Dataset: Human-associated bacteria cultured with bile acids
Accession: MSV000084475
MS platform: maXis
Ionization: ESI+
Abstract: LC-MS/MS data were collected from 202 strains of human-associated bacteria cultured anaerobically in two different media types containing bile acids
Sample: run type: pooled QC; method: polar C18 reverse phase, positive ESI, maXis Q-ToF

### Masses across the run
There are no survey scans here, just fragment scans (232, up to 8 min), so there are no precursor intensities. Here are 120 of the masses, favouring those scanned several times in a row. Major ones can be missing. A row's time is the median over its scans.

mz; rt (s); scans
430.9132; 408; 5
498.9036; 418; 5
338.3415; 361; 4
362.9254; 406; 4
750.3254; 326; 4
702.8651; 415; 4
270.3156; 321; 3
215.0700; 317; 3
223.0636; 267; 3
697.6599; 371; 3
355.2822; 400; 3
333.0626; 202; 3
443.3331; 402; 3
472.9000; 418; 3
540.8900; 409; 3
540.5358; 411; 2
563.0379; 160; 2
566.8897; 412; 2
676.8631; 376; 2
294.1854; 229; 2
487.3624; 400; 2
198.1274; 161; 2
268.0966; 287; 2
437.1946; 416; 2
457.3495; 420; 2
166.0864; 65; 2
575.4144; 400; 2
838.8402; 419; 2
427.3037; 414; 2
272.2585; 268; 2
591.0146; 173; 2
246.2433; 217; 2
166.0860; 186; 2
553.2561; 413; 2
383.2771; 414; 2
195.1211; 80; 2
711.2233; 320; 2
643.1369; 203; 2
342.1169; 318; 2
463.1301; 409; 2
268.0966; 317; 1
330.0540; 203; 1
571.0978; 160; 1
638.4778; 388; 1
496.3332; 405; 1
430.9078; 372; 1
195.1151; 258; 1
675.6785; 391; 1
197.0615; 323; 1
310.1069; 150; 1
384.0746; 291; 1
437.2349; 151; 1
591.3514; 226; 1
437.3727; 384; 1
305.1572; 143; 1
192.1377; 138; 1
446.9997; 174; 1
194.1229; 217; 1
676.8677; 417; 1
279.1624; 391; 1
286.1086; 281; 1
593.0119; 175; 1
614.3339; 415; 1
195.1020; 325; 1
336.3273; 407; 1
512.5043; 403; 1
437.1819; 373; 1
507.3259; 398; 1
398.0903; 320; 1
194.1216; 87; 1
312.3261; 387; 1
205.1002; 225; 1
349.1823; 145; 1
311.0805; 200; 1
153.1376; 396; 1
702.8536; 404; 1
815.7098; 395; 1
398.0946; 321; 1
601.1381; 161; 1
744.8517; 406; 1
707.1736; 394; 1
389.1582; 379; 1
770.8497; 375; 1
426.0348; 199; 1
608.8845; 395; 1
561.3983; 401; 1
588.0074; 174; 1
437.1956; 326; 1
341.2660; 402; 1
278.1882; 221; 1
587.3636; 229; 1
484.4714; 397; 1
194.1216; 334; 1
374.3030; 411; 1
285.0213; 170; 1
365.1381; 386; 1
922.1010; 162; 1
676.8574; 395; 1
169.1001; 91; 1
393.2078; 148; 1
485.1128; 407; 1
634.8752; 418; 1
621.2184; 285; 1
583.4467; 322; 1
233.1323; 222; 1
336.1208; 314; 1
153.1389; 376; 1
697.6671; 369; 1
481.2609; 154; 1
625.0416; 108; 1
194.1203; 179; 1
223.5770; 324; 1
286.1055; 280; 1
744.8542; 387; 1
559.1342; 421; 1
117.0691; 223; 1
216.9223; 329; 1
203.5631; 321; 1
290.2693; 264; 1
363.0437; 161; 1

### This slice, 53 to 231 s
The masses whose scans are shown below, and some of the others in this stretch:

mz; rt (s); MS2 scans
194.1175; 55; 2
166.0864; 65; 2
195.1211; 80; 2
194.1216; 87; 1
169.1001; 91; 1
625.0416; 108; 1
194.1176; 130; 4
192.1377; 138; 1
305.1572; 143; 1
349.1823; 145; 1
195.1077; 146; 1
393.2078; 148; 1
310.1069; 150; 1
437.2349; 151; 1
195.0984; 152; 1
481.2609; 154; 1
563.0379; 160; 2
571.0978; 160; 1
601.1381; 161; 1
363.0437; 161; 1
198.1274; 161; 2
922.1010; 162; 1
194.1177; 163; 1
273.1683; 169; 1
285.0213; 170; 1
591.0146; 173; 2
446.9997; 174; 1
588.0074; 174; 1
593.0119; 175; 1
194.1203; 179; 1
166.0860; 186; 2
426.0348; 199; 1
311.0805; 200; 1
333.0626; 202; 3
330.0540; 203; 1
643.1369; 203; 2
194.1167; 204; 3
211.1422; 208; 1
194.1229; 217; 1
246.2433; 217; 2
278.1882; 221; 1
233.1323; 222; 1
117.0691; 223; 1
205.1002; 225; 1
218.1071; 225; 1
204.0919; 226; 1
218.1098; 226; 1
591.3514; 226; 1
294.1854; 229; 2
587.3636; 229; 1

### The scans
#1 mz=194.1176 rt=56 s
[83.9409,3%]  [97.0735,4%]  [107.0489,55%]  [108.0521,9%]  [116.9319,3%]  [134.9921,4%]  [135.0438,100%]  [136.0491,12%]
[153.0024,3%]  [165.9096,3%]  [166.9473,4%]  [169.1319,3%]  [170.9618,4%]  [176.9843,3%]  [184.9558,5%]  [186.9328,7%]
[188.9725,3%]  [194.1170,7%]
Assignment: The ion is C11H16NO2+. A better scan would help confirm this. Confidence 0.97.
Peak formulas, by exact mass: 107.0489 C7H7O+ (loss of C4H9NO); 135.0438 C8H7O2+ (loss of C3H9N); 194.1170 precursor

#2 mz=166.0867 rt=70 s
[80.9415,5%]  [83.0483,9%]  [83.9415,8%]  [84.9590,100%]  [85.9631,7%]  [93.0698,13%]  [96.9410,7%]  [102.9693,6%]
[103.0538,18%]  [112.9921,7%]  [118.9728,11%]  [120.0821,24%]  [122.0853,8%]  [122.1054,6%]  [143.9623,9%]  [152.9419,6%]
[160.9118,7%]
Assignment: Best ion formula, uncertain: C9H12NO2+. A better scan would help confirm this. Much of the strong signal is not assigned to this ion.

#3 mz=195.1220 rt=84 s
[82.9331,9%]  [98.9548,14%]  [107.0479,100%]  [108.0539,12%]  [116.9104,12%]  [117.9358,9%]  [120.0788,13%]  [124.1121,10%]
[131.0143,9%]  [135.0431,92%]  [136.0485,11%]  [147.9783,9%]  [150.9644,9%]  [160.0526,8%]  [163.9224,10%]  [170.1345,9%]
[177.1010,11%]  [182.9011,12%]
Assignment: Best ion formula, uncertain: C11H16NO2+. What was isolated is the M+1 isotope of that ion.

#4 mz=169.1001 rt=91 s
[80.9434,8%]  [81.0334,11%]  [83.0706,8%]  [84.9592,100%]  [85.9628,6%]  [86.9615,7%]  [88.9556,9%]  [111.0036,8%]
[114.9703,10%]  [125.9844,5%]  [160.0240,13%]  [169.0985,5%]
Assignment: Best ion formula, uncertain: C13H13+. May be an in-source fragment. Much of the strong signal is not assigned to this ion.

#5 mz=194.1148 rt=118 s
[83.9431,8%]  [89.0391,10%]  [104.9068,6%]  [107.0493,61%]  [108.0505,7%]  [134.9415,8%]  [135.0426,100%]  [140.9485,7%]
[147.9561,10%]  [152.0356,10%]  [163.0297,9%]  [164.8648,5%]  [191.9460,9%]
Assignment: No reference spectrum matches. No confident formula.

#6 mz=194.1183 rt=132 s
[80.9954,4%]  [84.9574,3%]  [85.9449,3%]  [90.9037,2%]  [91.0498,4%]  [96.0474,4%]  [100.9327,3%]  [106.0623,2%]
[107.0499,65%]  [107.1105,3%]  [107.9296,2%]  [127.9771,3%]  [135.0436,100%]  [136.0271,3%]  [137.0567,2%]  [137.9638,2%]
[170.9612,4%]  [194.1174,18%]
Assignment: The ion is C11H16NO2+. A better scan would help confirm this. Confidence 0.97.
Peak formulas, by exact mass: 107.0499 C7H7O+ (loss of C4H9NO); 135.0436 C8H7O2+ (loss of C3H9N); 194.1174 precursor

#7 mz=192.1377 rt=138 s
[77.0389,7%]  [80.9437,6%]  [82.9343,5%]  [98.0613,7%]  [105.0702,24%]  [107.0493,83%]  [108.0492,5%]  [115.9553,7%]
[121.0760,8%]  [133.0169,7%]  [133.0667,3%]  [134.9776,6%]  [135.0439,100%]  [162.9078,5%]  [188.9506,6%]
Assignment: The ion is C12H18NO+. Confidence 0.91.
Peak formulas, by exact mass: 77.0389 C6H5+; 105.0702 C8H9+ (loss of C4H9NO); 107.0493 C7H7O+ (loss of C5H11N)

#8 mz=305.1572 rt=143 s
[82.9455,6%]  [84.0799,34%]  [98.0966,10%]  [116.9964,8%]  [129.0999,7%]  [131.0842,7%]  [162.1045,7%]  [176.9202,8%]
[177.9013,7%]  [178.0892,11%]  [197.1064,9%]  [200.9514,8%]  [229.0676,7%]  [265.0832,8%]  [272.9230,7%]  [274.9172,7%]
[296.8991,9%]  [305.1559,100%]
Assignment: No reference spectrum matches. No confident formula. Low-mass fragments fit 98.0966 C6H12N+, 84.0799 C5H10N+.

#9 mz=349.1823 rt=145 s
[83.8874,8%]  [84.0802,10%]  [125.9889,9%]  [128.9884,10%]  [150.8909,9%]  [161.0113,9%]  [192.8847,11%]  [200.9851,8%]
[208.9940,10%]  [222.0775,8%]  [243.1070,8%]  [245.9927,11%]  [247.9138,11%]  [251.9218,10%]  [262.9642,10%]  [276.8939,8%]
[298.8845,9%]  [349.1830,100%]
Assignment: Best ion formula, uncertain: C18H23F2N4O+. A better scan would help confirm this.

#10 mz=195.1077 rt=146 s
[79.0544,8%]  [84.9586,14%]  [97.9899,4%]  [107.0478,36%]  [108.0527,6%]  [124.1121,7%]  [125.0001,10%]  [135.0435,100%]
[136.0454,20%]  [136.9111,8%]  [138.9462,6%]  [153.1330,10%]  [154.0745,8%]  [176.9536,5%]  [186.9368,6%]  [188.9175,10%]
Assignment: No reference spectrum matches. No confident formula. Low-mass fragments fit 124.1121 C8H14N+.

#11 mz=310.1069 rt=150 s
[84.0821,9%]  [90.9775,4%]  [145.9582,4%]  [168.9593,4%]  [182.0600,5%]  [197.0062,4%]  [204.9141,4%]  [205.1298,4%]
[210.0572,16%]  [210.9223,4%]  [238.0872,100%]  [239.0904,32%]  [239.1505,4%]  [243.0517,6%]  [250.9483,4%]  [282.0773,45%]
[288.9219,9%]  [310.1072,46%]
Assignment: Ion C18H16NO4+, likely [M+H]+ of C18H15NO4; structure open. Confidence 0.77.
Peak formulas, by exact mass: 182.0600 C12H8NO+; 238.0872 C15H12NO2+ (loss of C3H4O2); 282.0773 C16H12NO4+ (loss of C2H4); 310.1072 precursor
Chance of each structure for C18H15NO4 [M+H]+: ethyl 4-(1,3-dioxo-4H-isoquinolin-2-yl)benzoate, CCOC(=O)c1ccc(N2C(=O)Cc3ccccc3C2=O)cc1: 13%; not listed: 87%

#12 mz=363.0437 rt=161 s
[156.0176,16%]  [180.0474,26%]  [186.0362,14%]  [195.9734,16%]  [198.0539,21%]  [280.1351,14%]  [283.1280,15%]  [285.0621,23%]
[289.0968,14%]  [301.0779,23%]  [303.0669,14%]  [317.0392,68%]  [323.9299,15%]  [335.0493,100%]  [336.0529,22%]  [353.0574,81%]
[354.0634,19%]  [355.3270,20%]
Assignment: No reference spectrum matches. No confident formula. Neutral losses: CO to 335.0493, CH2O2 to 317.0392.

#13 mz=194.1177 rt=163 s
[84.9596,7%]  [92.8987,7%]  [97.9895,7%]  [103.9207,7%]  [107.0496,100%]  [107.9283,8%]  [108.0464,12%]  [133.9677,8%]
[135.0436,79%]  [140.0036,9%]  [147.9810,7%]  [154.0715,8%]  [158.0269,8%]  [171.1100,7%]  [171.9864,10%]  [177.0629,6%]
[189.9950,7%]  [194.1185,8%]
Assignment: The ion is C11H16NO2+. A better scan would help confirm this. Confidence 0.98.
Peak formulas, by exact mass: 107.0496 C7H7O+ (loss of C4H9NO); 135.0436 C8H7O2+ (loss of C3H9N); 194.1185 precursor
Chance of each structure: (4-carboxyphenyl)methyl-trimethylazanium, C[N+](C)(C)Cc1ccc(C(=O)O)cc1 as [M]+: 13%; 2-phenyl-2-(trimethylazaniumyl)acetate, C[N+](C)(C)C(C(=O)[O-])c1ccccc1 as [M+H]+: 3%; C[N+](C)(C)CC(=O)c1ccc(O)cc1 as [M]+ (in silico): 3%; not listed: 81%

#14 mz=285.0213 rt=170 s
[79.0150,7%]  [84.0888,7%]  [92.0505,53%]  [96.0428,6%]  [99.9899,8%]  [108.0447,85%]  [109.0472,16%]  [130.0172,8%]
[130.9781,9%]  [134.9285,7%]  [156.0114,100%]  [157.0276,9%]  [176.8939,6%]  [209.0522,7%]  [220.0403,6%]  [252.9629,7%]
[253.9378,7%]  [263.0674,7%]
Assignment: [M+H]+ of C10H9ClN4O2S, probably Sulfachloropyridazine, Nc1ccc(S(=O)(=O)Nc2ccc(Cl)nn2)cc1. A better scan would help confirm this. Confidence 0.73.
Peak formulas, by exact mass: 108.0447 C6H6NO+; 130.0172 C4H5ClN3+ from *Nc1ccc(Cl)nn1; 156.0114 C6H6NO2S+ from *S(=O)(=O)c1ccc(N)cc1; 157.0276 C5H6ClN4+
Chance of each structure for C10H9ClN4O2S [M+H]+: Sulfachloropyridazine, Nc1ccc(S(=O)(=O)Nc2ccc(Cl)nn2)cc1: 73%; Sulfaclozine, Nc1ccc(S(=O)(=O)Nc2cncc(Cl)n2)cc1: 4%; not listed: 23%

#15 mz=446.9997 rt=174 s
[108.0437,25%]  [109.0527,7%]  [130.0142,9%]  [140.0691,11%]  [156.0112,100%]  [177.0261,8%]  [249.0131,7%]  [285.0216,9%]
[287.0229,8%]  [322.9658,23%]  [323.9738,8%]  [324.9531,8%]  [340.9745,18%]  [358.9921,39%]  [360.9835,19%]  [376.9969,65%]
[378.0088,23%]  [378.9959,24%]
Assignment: Likely metal adduct ion. Confidence 0.53.

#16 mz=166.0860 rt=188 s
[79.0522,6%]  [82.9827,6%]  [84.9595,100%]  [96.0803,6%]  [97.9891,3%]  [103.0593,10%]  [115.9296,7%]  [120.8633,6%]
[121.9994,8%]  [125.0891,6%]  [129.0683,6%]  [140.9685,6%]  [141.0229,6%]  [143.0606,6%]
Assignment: Best ion formula, uncertain: C9H12NO2+. Much of the strong signal is not assigned to this ion.

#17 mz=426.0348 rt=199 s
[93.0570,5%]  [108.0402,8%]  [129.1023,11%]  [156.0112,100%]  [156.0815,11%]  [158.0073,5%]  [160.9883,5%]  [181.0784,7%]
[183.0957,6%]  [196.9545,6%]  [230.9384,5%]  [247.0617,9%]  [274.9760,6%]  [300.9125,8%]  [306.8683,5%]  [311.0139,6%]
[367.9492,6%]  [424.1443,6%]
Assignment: Ion C15H16N5O4S3+, likely [M+H]+ of C15H15N5O4S3; structure open. A better scan would help confirm this. Confidence 0.71.
Peak formulas, by exact mass: 156.0112 C6H6NO2S+; 156.0815 C11H10N+; 181.0784 C9H13N2S+; 274.9760 C12H7N2S3+
Chance of each structure for C15H15N5O4S3 [M+H]+: Cc1nnc(NS(=O)(=O)c2ccc(NS(=O)(=O)c3ccc(N)cc3)cc2)s1 (in silico): 14%; not listed: 86%

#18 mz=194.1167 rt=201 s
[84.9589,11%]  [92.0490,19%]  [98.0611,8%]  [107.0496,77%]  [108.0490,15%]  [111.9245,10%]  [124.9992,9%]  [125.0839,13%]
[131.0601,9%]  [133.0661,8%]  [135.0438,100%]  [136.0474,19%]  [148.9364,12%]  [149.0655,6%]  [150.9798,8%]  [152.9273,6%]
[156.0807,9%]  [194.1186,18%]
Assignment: Ion C11H16NO2+, likely [M+H]+ of C11H15NO2; structure open. A better scan would help confirm this. Confidence 0.78.
Peak formulas, by exact mass: 92.0490 C6H6N+; 107.0496 C7H7O+ (loss of C4H9NO); 135.0438 C8H7O2+ (loss of C3H9N); 194.1186 precursor

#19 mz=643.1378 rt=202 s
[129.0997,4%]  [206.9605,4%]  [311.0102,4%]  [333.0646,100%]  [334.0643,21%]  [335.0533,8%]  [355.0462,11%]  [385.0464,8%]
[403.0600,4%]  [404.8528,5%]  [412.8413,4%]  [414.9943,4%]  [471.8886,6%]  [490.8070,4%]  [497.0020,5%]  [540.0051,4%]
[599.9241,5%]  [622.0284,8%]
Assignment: Best ion formula, uncertain: C24H28N8NaO8S2+. A better scan would help confirm this. Confidence 0.76.

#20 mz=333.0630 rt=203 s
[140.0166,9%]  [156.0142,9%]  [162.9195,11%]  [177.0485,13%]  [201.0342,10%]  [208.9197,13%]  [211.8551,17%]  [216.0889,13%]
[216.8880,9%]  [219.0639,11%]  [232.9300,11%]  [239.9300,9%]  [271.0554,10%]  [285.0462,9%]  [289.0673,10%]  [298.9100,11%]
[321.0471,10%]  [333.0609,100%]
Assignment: The ion is C12H14N4NaO4S+. This ion alone may not settle the call.

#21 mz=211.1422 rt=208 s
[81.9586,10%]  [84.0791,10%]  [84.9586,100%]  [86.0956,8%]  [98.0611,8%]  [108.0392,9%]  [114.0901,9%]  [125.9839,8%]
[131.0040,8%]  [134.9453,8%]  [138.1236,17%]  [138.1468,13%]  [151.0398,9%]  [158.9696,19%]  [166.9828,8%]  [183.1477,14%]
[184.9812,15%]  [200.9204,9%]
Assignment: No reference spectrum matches. No confident formula. Neutral losses: CO to 183.1477. Low-mass fragments fit 86.0956 C5H12N+.

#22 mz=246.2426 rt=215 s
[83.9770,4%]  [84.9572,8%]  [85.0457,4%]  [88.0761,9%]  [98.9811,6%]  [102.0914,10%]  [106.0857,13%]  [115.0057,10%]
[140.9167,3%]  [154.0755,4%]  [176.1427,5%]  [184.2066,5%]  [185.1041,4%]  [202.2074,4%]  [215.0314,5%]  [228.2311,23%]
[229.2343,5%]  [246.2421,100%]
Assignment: The ion is C14H32NO2+.

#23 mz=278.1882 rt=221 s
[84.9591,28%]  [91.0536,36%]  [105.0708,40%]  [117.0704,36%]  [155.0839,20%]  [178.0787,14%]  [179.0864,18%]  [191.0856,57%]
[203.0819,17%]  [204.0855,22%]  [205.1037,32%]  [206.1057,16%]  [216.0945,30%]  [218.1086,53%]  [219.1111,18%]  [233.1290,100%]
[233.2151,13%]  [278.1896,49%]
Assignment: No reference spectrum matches. No confident formula. Low-mass fragments fit 117.0704 C9H9+, 91.0536 C7H7+.

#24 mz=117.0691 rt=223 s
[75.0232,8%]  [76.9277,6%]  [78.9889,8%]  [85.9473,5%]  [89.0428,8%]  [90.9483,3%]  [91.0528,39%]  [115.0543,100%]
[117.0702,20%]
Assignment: The ion is C9H9+.

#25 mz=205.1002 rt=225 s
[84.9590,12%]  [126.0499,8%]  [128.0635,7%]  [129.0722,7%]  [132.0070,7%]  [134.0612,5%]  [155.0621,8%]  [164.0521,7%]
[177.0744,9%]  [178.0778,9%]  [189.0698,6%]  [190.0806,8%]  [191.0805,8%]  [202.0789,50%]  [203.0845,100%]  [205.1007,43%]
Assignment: The ion is C16H13+. A better scan would help confirm this.

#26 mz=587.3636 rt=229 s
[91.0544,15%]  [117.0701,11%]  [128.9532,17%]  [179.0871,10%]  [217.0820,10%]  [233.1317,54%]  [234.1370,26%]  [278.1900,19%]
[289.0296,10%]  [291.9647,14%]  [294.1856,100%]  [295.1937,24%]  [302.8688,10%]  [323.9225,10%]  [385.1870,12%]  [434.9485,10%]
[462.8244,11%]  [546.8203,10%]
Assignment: [2M+H]+ of C20H23NO, probably Amitriptylinoxide, C[N+](C)([O-])CCC=C1c2ccccc2CCc2ccccc21. This ion alone may not settle the call. Confidence 0.71.
Peak formulas, by exact mass: 91.0544 C7H7+ benzyl/tropylium; 117.0701 C9H9+; 233.1317 C18H17+ from *CCC=C1c2ccccc2CCc2ccccc21; 278.1900 C20H24N+; 294.1856 C20H24NO+; 295.1937 C20H25NO+•

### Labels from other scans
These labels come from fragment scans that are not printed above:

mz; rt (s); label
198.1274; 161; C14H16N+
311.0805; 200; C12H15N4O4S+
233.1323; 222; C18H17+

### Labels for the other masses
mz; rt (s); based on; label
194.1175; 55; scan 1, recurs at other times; probably C11H16NO2+ (perhaps background, or a peak's tail)
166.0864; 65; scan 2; tentatively C9H12NO2+ (the spectrum may be mixed)
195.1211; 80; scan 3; perhaps an isotope peak of C11H16NO2+
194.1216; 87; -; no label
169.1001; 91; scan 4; tentatively C13H13+ (the spectrum may be mixed)
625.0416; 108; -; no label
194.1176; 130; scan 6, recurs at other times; probably C11H16NO2+ (perhaps background, or a peak's tail)
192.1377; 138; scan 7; C12H18NO+
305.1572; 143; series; probably an ethoxylated polymer, in a series with steps of C2H4O
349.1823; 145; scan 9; tentatively C18H23F2N4O+
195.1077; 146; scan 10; no label
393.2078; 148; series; probably an ethoxylated polymer, in a series with steps of C2H4O
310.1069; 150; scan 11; probably C18H15NO4 [M+H]+
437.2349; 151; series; probably an ethoxylated polymer, in a series with steps of C2H4O
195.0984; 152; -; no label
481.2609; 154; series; probably an ethoxylated polymer, in a series with steps of C2H4O
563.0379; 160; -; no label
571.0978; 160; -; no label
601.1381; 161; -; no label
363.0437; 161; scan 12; no label
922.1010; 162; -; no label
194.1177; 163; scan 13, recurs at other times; probably C11H16NO2+ (perhaps background, or a peak's tail)
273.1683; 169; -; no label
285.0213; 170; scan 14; likely Sulfachloropyridazine, C10H9ClN4O2S [M+H]+, often an added standard
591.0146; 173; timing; probably [2M+Na]+ of the molecule that gives 285.0213 (likely Sulfachloropyridazine), often an added standard
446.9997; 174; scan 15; probably a metal adduct ion
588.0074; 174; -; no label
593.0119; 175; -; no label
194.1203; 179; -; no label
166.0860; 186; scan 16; tentatively C9H12NO2+ (the spectrum may be mixed)
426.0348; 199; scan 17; probably C15H15N5O4S3 [M+H]+
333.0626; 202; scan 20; probably C12H14N4NaO4S+
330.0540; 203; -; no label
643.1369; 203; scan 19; tentatively C24H28N8NaO8S2+
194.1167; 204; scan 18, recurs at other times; probably C11H15NO2 [M+H]+ (perhaps background, or a peak's tail)
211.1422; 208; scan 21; no label
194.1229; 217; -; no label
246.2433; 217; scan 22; probably C14H32NO2+
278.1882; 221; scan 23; no label
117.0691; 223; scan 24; probably C9H9+
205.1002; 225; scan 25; probably C16H13+
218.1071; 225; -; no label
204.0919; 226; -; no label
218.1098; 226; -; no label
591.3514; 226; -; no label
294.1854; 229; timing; probably [M+H]+ of the molecule that gives 587.3636 (likely Amitriptylinoxide)
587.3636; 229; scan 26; likely Amitriptylinoxide, C20H23NO [2M+H]+

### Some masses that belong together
- At 170 s, 2 masses probably come from one molecule, likely Sulfachloropyridazine (C10H9ClN4O2S), often an added standard: 285.0213 [M+H]+ and 591.0146 [2M+Na]+.
- At 229 s, 2 masses probably come from one molecule, likely Amitriptylinoxide (C20H23NO): 587.3636 [2M+H]+ and 294.1854 [M+H]+.